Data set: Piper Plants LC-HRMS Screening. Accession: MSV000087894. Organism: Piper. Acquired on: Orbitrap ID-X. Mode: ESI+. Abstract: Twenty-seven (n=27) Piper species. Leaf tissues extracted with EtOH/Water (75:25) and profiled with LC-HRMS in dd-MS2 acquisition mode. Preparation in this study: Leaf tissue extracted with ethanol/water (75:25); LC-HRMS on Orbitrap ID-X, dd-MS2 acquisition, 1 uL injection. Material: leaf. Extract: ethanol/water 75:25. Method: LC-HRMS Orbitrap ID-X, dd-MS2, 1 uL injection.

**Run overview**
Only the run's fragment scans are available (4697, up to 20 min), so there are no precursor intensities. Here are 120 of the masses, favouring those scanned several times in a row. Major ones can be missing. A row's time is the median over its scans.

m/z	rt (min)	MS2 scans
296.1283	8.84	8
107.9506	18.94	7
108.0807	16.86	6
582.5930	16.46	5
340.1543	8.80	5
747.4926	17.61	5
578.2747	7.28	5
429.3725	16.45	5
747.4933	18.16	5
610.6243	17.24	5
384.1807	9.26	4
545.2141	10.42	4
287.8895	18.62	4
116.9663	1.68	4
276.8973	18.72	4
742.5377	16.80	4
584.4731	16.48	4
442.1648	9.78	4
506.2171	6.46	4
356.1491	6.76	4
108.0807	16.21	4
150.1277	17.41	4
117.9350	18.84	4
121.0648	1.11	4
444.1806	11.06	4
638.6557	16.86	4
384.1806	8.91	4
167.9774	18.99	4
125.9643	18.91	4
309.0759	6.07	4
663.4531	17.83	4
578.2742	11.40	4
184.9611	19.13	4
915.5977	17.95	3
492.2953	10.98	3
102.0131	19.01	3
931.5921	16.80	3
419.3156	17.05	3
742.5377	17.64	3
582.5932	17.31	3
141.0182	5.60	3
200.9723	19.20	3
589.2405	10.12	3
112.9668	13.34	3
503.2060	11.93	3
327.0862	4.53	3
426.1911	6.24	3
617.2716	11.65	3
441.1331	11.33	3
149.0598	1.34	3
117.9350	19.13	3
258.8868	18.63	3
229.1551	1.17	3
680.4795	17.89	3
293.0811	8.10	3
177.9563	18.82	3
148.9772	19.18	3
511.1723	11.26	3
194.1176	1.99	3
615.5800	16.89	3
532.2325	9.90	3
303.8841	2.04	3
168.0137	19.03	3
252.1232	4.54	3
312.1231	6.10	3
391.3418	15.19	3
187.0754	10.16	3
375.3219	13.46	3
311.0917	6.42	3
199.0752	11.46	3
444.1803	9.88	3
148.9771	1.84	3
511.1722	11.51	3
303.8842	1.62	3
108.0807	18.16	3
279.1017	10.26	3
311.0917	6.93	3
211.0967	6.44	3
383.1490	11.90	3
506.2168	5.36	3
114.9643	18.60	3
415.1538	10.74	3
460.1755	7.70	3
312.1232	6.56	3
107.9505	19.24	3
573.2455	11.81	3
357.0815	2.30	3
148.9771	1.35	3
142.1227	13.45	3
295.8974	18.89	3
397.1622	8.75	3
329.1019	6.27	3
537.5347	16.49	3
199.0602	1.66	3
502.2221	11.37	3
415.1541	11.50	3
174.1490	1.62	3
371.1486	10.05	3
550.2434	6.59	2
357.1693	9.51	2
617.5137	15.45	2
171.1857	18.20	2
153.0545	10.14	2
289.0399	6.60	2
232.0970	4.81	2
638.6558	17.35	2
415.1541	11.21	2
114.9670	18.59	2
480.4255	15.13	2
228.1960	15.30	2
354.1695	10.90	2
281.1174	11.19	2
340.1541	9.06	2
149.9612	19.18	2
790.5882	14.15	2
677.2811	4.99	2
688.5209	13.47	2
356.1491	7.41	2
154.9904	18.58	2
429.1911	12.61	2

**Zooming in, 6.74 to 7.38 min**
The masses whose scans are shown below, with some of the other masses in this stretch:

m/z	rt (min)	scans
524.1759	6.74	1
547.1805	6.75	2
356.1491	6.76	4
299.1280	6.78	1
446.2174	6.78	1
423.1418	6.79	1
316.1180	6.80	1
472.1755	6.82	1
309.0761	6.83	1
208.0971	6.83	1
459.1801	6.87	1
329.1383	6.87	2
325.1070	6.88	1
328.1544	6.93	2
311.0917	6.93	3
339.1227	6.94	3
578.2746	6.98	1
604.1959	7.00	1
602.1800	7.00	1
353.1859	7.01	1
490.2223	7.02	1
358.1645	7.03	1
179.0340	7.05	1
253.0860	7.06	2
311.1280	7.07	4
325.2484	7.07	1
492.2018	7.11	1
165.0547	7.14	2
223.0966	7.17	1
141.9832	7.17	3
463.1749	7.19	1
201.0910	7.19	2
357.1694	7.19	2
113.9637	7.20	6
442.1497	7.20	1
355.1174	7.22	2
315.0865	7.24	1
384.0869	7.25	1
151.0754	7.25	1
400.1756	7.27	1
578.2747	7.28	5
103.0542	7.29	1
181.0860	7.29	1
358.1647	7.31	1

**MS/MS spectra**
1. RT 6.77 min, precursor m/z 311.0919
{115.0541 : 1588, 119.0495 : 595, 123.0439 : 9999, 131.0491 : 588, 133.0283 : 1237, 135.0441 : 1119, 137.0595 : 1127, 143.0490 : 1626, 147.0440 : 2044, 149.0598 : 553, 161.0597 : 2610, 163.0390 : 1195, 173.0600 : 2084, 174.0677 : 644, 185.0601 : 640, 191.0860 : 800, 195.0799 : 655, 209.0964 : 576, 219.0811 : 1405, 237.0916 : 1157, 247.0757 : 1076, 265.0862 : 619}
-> Ion formula C18H15O5+; adduct and structure open.
Peak formulas, by exact mass:
  m/z 115.0541 C9H7+ loss of C9H8O5
  m/z 119.0495 C8H7O+ loss of C10H8O4
  m/z 123.0439 C7H7O2+ loss of C11H8O3
  m/z 131.0491 C9H7O+ loss of C9H8O4
  m/z 133.0283 C8H5O2+ loss of C10H10O3
  m/z 135.0441 C8H7O2+ loss of C10H8O3
  m/z 137.0595 C8H9O2+ loss of C10H6O3
  m/z 143.0490 C10H7O+ loss of C8H8O4
  m/z 147.0440 C9H7O2+ loss of C9H8O3
  m/z 149.0598 C9H9O2+ loss of C9H6O3
  m/z 161.0597 C10H9O2+ loss of C8H6O3
  m/z 163.0390 C9H7O3+ loss of C9H8O2
  m/z 173.0600 C11H9O2+ loss of C7H6O3
  m/z 185.0601 C12H9O2+ loss of C6H6O3
  m/z 191.0860 C15H11+ loss of C3H4O5
  m/z 195.0799 C14H11O+ loss of C4H4O4
  m/z 209.0964 C15H13O+ loss of C3H2O4
  m/z 247.0757 C17H11O2+ loss of CH2O2 + H2O
  m/z 265.0862 C17H13O3+ loss of CH2O2

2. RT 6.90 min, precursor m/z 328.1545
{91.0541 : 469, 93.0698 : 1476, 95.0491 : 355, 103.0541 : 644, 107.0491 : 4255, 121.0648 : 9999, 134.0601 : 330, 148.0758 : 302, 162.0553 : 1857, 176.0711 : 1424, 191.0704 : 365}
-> Ion formula C19H22NO4+; adduct and structure open.
Peak formulas, by exact mass:
  m/z 91.0541 C7H7+
  m/z 93.0698 C7H9+
  m/z 103.0541 C8H7+
  m/z 107.0491 C7H7O+
  m/z 121.0648 C8H9O+
  m/z 162.0553 C9H8NO2+ loss of C10H14O2
  m/z 176.0711 C10H10NO2+ loss of C9H12O2

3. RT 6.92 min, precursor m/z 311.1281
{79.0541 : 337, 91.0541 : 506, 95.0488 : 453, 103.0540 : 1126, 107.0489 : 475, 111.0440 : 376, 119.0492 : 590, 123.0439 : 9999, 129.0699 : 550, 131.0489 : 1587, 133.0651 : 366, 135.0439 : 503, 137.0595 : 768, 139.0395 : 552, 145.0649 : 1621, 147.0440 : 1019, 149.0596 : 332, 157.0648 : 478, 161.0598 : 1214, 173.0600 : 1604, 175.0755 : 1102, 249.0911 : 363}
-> Ion formula C19H19O4+; adduct and structure open.
Peak formulas, by exact mass:
  m/z 91.0541 C7H7+
  m/z 95.0488 C6H7O+
  m/z 103.0540 C8H7+
  m/z 107.0489 C7H7O+
  m/z 119.0492 C8H7O+ loss of C11H12O3
  m/z 123.0439 C7H7O2+ loss of C12H12O2
  m/z 129.0699 C10H9+ loss of C9H10O4
  m/z 131.0489 C9H7O+ loss of C10H12O3
  m/z 135.0439 C8H7O2+ loss of C11H12O2
  m/z 137.0595 C8H9O2+ loss of C11H10O2
  m/z 139.0395 C7H7O3+ loss of C12H12O
  m/z 145.0649 C10H9O+ loss of C9H10O3
  m/z 147.0440 C9H7O2+ loss of C10H12O2
  m/z 157.0648 C11H9O+ loss of C8H10O3
  m/z 161.0598 C10H9O2+ loss of C9H10O2
  m/z 173.0600 C11H9O2+ loss of C8H10O2
  m/z 175.0755 C11H11O2+ loss of C8H8O2

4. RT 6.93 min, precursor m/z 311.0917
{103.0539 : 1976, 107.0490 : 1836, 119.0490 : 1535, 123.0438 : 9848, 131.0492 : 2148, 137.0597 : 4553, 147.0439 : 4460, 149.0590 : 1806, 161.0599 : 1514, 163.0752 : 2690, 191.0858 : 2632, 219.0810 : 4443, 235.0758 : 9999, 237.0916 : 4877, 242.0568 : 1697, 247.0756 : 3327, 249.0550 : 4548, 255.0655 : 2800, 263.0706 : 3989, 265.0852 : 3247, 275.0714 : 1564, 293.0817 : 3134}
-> Ion formula C18H15O5+; adduct and structure open.
Chance of each structure for C18H16O6 [M+H-H2O]+:
  6% Americanin D, O=CC=Cc1cc(O)c2c(c1)C(CO)C(c1ccc(O)c(O)c1)O2
  4% Americanin a, O=CC=Cc1ccc2c(c1)OC(CO)C(c1ccc(O)c(O)c1)O2
  90% something else
Peak formulas, by exact mass:
  m/z 103.0539 C8H7+
  m/z 107.0490 C7H7O+
  m/z 119.0490 C8H7O+ loss of C10H8O4
  m/z 123.0438 C7H7O2+ loss of C11H8O3
  m/z 131.0492 C9H7O+ loss of C9H8O4
  m/z 137.0597 C8H9O2+ loss of C10H6O3
  m/z 147.0439 C9H7O2+ loss of C9H8O3
  m/z 149.0590 C9H9O2+ loss of C9H6O3
  m/z 161.0599 C10H9O2+ loss of C8H6O3
  m/z 163.0752 C10H11O2+ loss of C8H4O3
  m/z 191.0858 C15H11+ loss of C3H4O5
  m/z 219.0810 C16H11O+ loss of C2H4O4
  m/z 235.0758 C16H11O2+ loss of C2H4O3
  m/z 242.0568 C14H10O4+•
  m/z 247.0756 C17H11O2+ loss of CH2O2 + H2O
  m/z 249.0550 C16H9O3+ loss of C2H6O2
  m/z 255.0655 C15H11O4+ loss of C3H4O
  m/z 263.0706 C17H11O3+ loss of CH4O2
  m/z 265.0852 C17H13O3+ loss of CH2O2

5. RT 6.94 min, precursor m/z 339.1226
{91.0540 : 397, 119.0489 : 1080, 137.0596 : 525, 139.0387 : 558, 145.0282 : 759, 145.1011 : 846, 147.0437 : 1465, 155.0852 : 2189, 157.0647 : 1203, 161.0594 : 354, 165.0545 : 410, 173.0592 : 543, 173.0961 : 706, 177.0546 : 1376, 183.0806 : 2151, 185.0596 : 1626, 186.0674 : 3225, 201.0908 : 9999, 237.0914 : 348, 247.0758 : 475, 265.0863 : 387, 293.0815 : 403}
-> Ion formula C20H19O5+; adduct and structure open.
Peak formulas, by exact mass:
  m/z 119.0489 C8H7O+
  m/z 137.0596 C8H9O2+
  m/z 139.0387 C7H7O3+
  m/z 145.0282 C9H5O2+ loss of C11H14O3
  m/z 145.1011 C11H13+ loss of C9H6O5
  m/z 147.0437 C9H7O2+ loss of C11H12O3
  m/z 155.0852 C12H11+ loss of C8H8O5
  m/z 157.0647 C11H9O+ loss of C9H10O4
  m/z 165.0545 C9H9O3+ loss of C11H10O2
  m/z 173.0592 C11H9O2+ loss of C9H10O3
  m/z 173.0961 C12H13O+ loss of C8H6O4
  m/z 177.0546 C10H9O3+ loss of C10H10O2
  m/z 183.0806 C13H11O+ loss of C7H8O4
  m/z 185.0596 C12H9O2+ loss of C8H10O3
  m/z 186.0674 C12H10O2+•
  m/z 201.0908 C13H13O2+ loss of C7H6O3
  m/z 247.0758 C17H11O2+ loss of C3H8O3

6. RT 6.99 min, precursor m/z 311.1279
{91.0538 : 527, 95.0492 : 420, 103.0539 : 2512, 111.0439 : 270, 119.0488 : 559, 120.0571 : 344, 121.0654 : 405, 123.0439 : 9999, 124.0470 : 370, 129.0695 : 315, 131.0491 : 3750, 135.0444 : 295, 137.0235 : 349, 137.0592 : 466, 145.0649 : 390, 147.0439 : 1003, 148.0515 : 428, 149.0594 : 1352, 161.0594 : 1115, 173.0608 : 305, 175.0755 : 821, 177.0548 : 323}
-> Ion formula C19H19O4+; adduct and structure open.
Peak formulas, by exact mass:
  m/z 91.0538 C7H7+
  m/z 95.0492 C6H7O+
  m/z 103.0539 C8H7+
  m/z 119.0488 C8H7O+ loss of C11H12O3
  m/z 121.0654 C8H9O+ loss of C11H10O3
  m/z 123.0439 C7H7O2+ loss of C12H12O2
  m/z 131.0491 C9H7O+ loss of C10H12O3
  m/z 137.0592 C8H9O2+ loss of C11H10O2
  m/z 147.0439 C9H7O2+ loss of C10H12O2
  m/z 149.0594 C9H9O2+ loss of C10H10O2
  m/z 161.0594 C10H9O2+ loss of C9H10O2
  m/z 175.0755 C11H11O2+ loss of C8H8O2

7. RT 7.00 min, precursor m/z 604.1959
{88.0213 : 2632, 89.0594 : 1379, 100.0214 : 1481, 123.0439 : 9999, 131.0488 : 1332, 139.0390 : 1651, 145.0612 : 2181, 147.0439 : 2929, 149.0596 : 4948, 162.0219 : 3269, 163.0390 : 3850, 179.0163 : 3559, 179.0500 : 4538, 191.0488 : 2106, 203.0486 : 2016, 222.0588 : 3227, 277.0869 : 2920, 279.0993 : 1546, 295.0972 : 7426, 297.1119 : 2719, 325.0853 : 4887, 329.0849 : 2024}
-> By mass alone: 139.0390 C7H7O3+, 123.0439 C7H7O2+, 89.0594 C4H9O2+. Formula: undetermined. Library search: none.

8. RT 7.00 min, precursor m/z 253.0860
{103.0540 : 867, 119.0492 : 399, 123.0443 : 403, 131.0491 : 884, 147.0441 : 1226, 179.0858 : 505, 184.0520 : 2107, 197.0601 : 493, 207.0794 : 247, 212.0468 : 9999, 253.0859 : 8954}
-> Ion formula C16H13O3+; adduct and structure open.
Peak formulas, by exact mass:
  m/z 103.0540 C8H7+ loss of C8H6O3
  m/z 123.0443 C7H7O2+ loss of C9H6O
  m/z 131.0491 C9H7O+ loss of C7H6O2
  m/z 147.0441 C9H7O2+ loss of C7H6O
  m/z 179.0858 C14H11+ loss of C2H2O3
  m/z 184.0520 C12H8O2+•
  m/z 197.0601 C13H9O2+ loss of C3H4O
  m/z 212.0468 C13H8O3+•
  m/z 253.0859 precursor

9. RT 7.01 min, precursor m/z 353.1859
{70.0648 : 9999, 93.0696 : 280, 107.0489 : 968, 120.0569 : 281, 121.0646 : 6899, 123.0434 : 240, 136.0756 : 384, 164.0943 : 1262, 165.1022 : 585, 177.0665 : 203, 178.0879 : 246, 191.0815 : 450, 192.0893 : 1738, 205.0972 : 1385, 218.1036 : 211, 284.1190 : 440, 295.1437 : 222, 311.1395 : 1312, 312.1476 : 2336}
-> C21H25N2O3+; most likely C21H24N2O3 as [M+H]+. No structure assigned.
Peak formulas, by exact mass:
  m/z 70.0648 C4H8N+
  m/z 107.0489 C7H7O+
  m/z 121.0646 C8H9O+
  m/z 164.0943 C9H12N2O+•
  m/z 165.1022 C9H13N2O+ loss of C12H12O2
  m/z 191.0815 C10H11N2O2+ loss of C11H14O
  m/z 192.0893 C10H12N2O2+•
  m/z 205.0972 C11H13N2O2+ loss of C10H12O

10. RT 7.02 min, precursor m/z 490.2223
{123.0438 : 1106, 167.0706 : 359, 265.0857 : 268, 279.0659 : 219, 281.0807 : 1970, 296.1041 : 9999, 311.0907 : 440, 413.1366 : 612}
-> Best ion formula, uncertain: C29H32NO6+.
Peak formulas, by exact mass:
  m/z 123.0438 C7H7O2+
  m/z 281.0807 C17H13O4+
  m/z 296.1041 C18H16O4+•
  m/z 311.0907 C18H15O5+ loss of C11H17NO
  m/z 413.1366 C26H21O5+

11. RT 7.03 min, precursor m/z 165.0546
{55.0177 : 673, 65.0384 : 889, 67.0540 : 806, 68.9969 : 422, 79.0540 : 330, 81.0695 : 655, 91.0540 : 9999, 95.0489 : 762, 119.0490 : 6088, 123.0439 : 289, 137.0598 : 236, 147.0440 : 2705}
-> Ion formula C9H9O3+; adduct and structure open. Likely class: Cinnamic acids and derivatives.
Peak formulas, by exact mass:
  m/z 55.0177 C3H3O+ loss of C6H6O2
  m/z 65.0384 C5H5+ loss of C4H4O3
  m/z 67.0540 C5H7+ loss of C4H2O3
  m/z 68.9969 C3HO2+ loss of C6H8O
  m/z 81.0695 C6H9+ loss of C3O3
  m/z 91.0540 C7H7+ loss of C2H2O3
  m/z 95.0489 C6H7O+ loss of C3H2O2
  m/z 119.0490 C8H7O+ loss of CH2O2
  m/z 147.0440 C9H7O2+ loss of H2O

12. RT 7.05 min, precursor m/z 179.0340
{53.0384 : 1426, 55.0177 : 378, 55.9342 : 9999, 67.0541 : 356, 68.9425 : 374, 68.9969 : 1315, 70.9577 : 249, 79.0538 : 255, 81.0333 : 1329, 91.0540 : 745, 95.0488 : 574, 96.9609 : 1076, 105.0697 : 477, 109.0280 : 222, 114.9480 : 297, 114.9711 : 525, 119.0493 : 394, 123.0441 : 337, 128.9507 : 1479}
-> Best ion formula, uncertain: C9H7O4+. Much of the strong signal is not assigned to this ion.

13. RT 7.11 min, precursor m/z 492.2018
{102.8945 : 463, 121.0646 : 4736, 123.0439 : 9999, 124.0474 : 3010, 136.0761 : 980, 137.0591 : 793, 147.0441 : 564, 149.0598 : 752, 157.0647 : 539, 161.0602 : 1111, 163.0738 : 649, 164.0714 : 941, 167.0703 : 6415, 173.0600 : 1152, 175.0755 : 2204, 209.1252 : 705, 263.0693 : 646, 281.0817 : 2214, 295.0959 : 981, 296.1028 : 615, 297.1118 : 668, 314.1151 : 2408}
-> Best ion formula, uncertain: C28H30NO7+. The call may need more than this one scan.
Peak formulas, by exact mass:
  m/z 121.0646 C8H9O+
  m/z 123.0439 C7H7O2+
  m/z 136.0761 C8H10NO+
  m/z 137.0591 C8H9O2+
  m/z 147.0441 C9H7O2+
  m/z 149.0598 C9H9O2+
  m/z 157.0647 C11H9O+
  m/z 161.0602 C10H9O2+
  m/z 167.0703 C9H11O3+
  m/z 173.0600 C11H9O2+
  m/z 175.0755 C11H11O2+
  m/z 263.0693 C17H11O3+
  m/z 295.0959 C18H15O4+ loss of C10H15NO3
  m/z 297.1118 C18H17O4+ loss of C10H13NO3
  m/z 314.1151 C18H18O5+•

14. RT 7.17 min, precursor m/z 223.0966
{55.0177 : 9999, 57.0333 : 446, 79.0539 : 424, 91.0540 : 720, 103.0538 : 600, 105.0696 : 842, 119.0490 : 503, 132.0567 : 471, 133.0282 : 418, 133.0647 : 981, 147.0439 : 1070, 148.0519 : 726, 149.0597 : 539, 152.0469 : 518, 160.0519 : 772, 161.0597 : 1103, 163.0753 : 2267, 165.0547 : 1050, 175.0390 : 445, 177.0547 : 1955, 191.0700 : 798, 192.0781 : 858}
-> Likely 3,4,5-trimethoxycinnamic aldehyde, COc1cc(C=CC=O)cc(OC)c1OC (C12H14O4, [M+H]+).
Chance of each structure for C12H14O4 [M+H]+:
  73% 3,4,5-trimethoxycinnamic aldehyde, COc1cc(C=CC=O)cc(OC)c1OC
  4% C=COc1c(OC)cc(C2CO2)cc1OC (in silico)
  23% something else
Peak formulas, by exact mass:
  m/z 55.0177 C3H3O+ loss of C9H12O3
  m/z 57.0333 C3H5O+ loss of C9H10O3
  m/z 79.0539 C6H7+ loss of C6H8O4
  m/z 91.0540 C7H7+ benzyl/tropylium
  m/z 103.0538 C8H7+ loss of C4H8O4
  m/z 105.0696 C8H9+ loss of C4H6O4
  m/z 119.0490 C8H7O+ loss of C4H8O3
  m/z 133.0282 C8H5O2+ loss of C4H10O2
  m/z 133.0647 C9H9O+ loss of C3H6O3
  m/z 147.0439 C9H7O2+ coumaroyl acylium
  m/z 149.0597 C9H9O2+ loss of C3H6O2
  m/z 161.0597 C10H9O2+ loss of C2H6O2
  m/z 163.0753 C10H11O2+ loss of C2H4O2
  m/z 165.0547 C9H9O3+ loss of C3H6O
  m/z 175.0390 C10H7O3+
  m/z 177.0547 C10H9O3+ feruloyl acylium
  m/z 191.0700 C11H11O3+ loss of CH4O

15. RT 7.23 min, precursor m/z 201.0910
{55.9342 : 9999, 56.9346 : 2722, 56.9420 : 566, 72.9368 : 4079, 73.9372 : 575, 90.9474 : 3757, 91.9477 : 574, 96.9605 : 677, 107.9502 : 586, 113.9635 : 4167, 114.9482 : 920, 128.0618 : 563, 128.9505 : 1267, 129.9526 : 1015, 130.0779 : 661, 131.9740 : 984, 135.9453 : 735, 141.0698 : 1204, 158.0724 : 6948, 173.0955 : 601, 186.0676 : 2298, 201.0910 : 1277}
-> Ion formula C13H13O2+; adduct and structure open. Another ion of the same compound would help confirm this. Much of the strong signal is not assigned to this ion.

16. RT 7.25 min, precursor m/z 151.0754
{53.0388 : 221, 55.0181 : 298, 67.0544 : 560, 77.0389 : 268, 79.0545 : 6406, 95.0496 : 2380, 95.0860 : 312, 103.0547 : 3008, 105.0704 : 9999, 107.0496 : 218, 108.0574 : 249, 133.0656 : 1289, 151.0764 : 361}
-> Ion formula C9H11O2+; adduct and structure open. May be an in-source fragment.
Peak formulas, by exact mass:
  m/z 67.0544 C5H7+ loss of C4H4O2
  m/z 79.0545 C6H7+ loss of C3H4O2
  m/z 95.0496 C6H7O+ loss of C3H4O
  m/z 103.0547 C8H7+ loss of CH4O2
  m/z 105.0704 C8H9+ loss of CH2O2
  m/z 151.0764 precursor

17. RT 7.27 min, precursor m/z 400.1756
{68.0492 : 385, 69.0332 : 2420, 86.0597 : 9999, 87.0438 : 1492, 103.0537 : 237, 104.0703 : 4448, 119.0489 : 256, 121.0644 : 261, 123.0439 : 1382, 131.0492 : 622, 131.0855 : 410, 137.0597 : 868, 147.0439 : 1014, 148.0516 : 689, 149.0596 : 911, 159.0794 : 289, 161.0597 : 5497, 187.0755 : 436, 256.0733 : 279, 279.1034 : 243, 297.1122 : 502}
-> Best ion formula, uncertain: C22H26NO6+.
Peak formulas, by exact mass:
  m/z 69.0332 C4H5O+
  m/z 86.0597 C4H8NO+
  m/z 87.0438 C4H7O2+
  m/z 104.0703 C4H10NO2+
  m/z 123.0439 C7H7O2+
  m/z 131.0492 C9H7O+
  m/z 131.0855 C10H11+
  m/z 137.0597 C8H9O2+
  m/z 147.0439 C9H7O2+
  m/z 149.0596 C9H9O2+
  m/z 161.0597 C10H9O2+
  m/z 187.0755 C12H11O2+
  m/z 297.1122 C18H17O4+ loss of C4H9NO2

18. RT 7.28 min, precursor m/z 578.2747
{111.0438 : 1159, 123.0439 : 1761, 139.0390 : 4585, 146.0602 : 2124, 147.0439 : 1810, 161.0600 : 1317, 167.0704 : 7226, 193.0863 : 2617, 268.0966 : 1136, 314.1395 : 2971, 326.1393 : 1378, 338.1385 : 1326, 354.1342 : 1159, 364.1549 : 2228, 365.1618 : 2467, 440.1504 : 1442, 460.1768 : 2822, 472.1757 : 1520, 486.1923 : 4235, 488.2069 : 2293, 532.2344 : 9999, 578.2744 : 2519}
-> Best ion formula, uncertain: C33H40NO8+.

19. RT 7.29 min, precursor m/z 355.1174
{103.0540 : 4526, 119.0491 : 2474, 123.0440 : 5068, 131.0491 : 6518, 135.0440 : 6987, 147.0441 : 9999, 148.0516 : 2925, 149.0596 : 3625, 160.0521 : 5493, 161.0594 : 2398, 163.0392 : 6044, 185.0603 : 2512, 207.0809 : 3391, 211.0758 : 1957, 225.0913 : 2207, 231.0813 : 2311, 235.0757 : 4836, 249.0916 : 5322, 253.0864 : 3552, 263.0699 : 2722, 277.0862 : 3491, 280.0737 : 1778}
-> Ion formula C20H19O6+; adduct and structure open.
Peak formulas, by exact mass:
  m/z 103.0540 C8H7+
  m/z 119.0491 C8H7O+
  m/z 123.0440 C7H7O2+
  m/z 131.0491 C9H7O+
  m/z 135.0440 C8H7O2+
  m/z 147.0441 C9H7O2+
  m/z 148.0516 C9H8O2+•
  m/z 149.0596 C9H9O2+
  m/z 160.0521 C10H8O2+•
  m/z 161.0594 C10H9O2+ loss of C10H10O4
  m/z 163.0392 C9H7O3+ loss of C11H12O3
  m/z 185.0603 C12H9O2+ loss of C8H10O4
  m/z 207.0809 C15H11O+ loss of C5H8O5
  m/z 211.0758 C14H11O2+ loss of C6H8O4
  m/z 225.0913 C15H13O2+ loss of C5H6O4
  m/z 235.0757 C16H11O2+ loss of C4H8O4
  m/z 263.0699 C17H11O3+ loss of C3H8O3
  m/z 277.0862 C18H13O3+ loss of C2H6O3

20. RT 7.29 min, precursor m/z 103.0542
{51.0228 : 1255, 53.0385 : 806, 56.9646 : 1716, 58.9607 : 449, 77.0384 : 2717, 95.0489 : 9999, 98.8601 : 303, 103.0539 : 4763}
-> Ion formula C8H7+; adduct and structure open. Much of the strong signal is not assigned to this ion.

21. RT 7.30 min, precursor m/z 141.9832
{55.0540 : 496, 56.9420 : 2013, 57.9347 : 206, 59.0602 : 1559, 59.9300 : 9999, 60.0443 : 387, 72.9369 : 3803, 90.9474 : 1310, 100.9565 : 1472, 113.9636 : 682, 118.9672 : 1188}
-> Reads as inorganic or metal-containing ion.

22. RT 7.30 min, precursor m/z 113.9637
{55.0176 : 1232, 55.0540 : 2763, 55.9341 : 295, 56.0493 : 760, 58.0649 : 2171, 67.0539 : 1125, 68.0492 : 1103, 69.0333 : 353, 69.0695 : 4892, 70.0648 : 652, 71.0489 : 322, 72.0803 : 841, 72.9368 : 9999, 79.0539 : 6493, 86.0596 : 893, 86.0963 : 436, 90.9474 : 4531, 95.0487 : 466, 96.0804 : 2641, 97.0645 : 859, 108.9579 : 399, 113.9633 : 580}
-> Reads as iron adduct ion (FeC2H4NO+). A better scan would help confirm this.

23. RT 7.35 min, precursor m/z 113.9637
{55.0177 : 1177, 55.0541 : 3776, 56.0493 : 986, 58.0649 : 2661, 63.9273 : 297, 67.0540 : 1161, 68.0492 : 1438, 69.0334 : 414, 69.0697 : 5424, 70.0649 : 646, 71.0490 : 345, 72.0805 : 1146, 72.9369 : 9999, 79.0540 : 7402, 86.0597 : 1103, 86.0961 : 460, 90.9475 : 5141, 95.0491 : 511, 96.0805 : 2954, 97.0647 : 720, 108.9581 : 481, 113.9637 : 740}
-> Reads as iron adduct ion (FeC2H4NO+). A better scan would help confirm this.

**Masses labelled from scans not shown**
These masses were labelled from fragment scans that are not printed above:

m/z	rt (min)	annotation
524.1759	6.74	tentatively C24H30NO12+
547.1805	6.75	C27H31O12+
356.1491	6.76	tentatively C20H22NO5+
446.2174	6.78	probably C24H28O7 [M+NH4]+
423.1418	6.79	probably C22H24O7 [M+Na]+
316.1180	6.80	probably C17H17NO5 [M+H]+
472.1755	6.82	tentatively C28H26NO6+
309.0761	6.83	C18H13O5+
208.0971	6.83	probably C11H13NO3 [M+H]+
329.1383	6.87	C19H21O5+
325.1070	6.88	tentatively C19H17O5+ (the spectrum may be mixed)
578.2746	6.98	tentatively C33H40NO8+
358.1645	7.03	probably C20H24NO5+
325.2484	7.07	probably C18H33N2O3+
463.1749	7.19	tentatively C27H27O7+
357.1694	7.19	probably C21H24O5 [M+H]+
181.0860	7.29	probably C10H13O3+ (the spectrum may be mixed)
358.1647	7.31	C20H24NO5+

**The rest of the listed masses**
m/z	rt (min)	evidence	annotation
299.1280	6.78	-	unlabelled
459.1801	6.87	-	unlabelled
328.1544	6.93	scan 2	C19H22NO4+
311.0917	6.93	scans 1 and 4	C18H15O5+
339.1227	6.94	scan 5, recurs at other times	C20H19O5+ (perhaps background, or a peak's tail)
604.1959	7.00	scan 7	unlabelled
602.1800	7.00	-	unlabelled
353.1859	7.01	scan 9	probably C21H24N2O3 [M+H]+
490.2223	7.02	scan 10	tentatively C29H32NO6+
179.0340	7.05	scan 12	tentatively C9H7O4+ (the spectrum may be mixed)
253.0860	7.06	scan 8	C16H13O3+
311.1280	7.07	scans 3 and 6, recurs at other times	C19H19O4+ (perhaps background, or a peak's tail)
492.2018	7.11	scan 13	tentatively C28H30NO7+
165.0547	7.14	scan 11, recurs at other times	C9H9O3+ (perhaps background, or a peak's tail)
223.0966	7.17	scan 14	likely 3,4,5-trimethoxycinnamic aldehyde, C12H14O4 [M+H]+
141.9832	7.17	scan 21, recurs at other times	probably an inorganic or metal-containing ion (perhaps background, or a peak's tail)
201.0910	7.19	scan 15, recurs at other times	probably C13H13O2+ (the spectrum may be mixed) (perhaps background, or a peak's tail)
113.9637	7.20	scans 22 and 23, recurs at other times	probably an iron adduct ion (perhaps background, or a peak's tail)
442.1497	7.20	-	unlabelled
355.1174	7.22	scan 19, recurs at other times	C20H19O6+ (perhaps background, or a peak's tail)
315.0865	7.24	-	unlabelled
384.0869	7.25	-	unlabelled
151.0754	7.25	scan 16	probably C9H11O2+
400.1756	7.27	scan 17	tentatively C22H26NO6+
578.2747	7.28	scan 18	tentatively C33H40NO8+
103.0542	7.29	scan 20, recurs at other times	probably C8H7+ (the spectrum may be mixed) (perhaps background, or a peak's tail)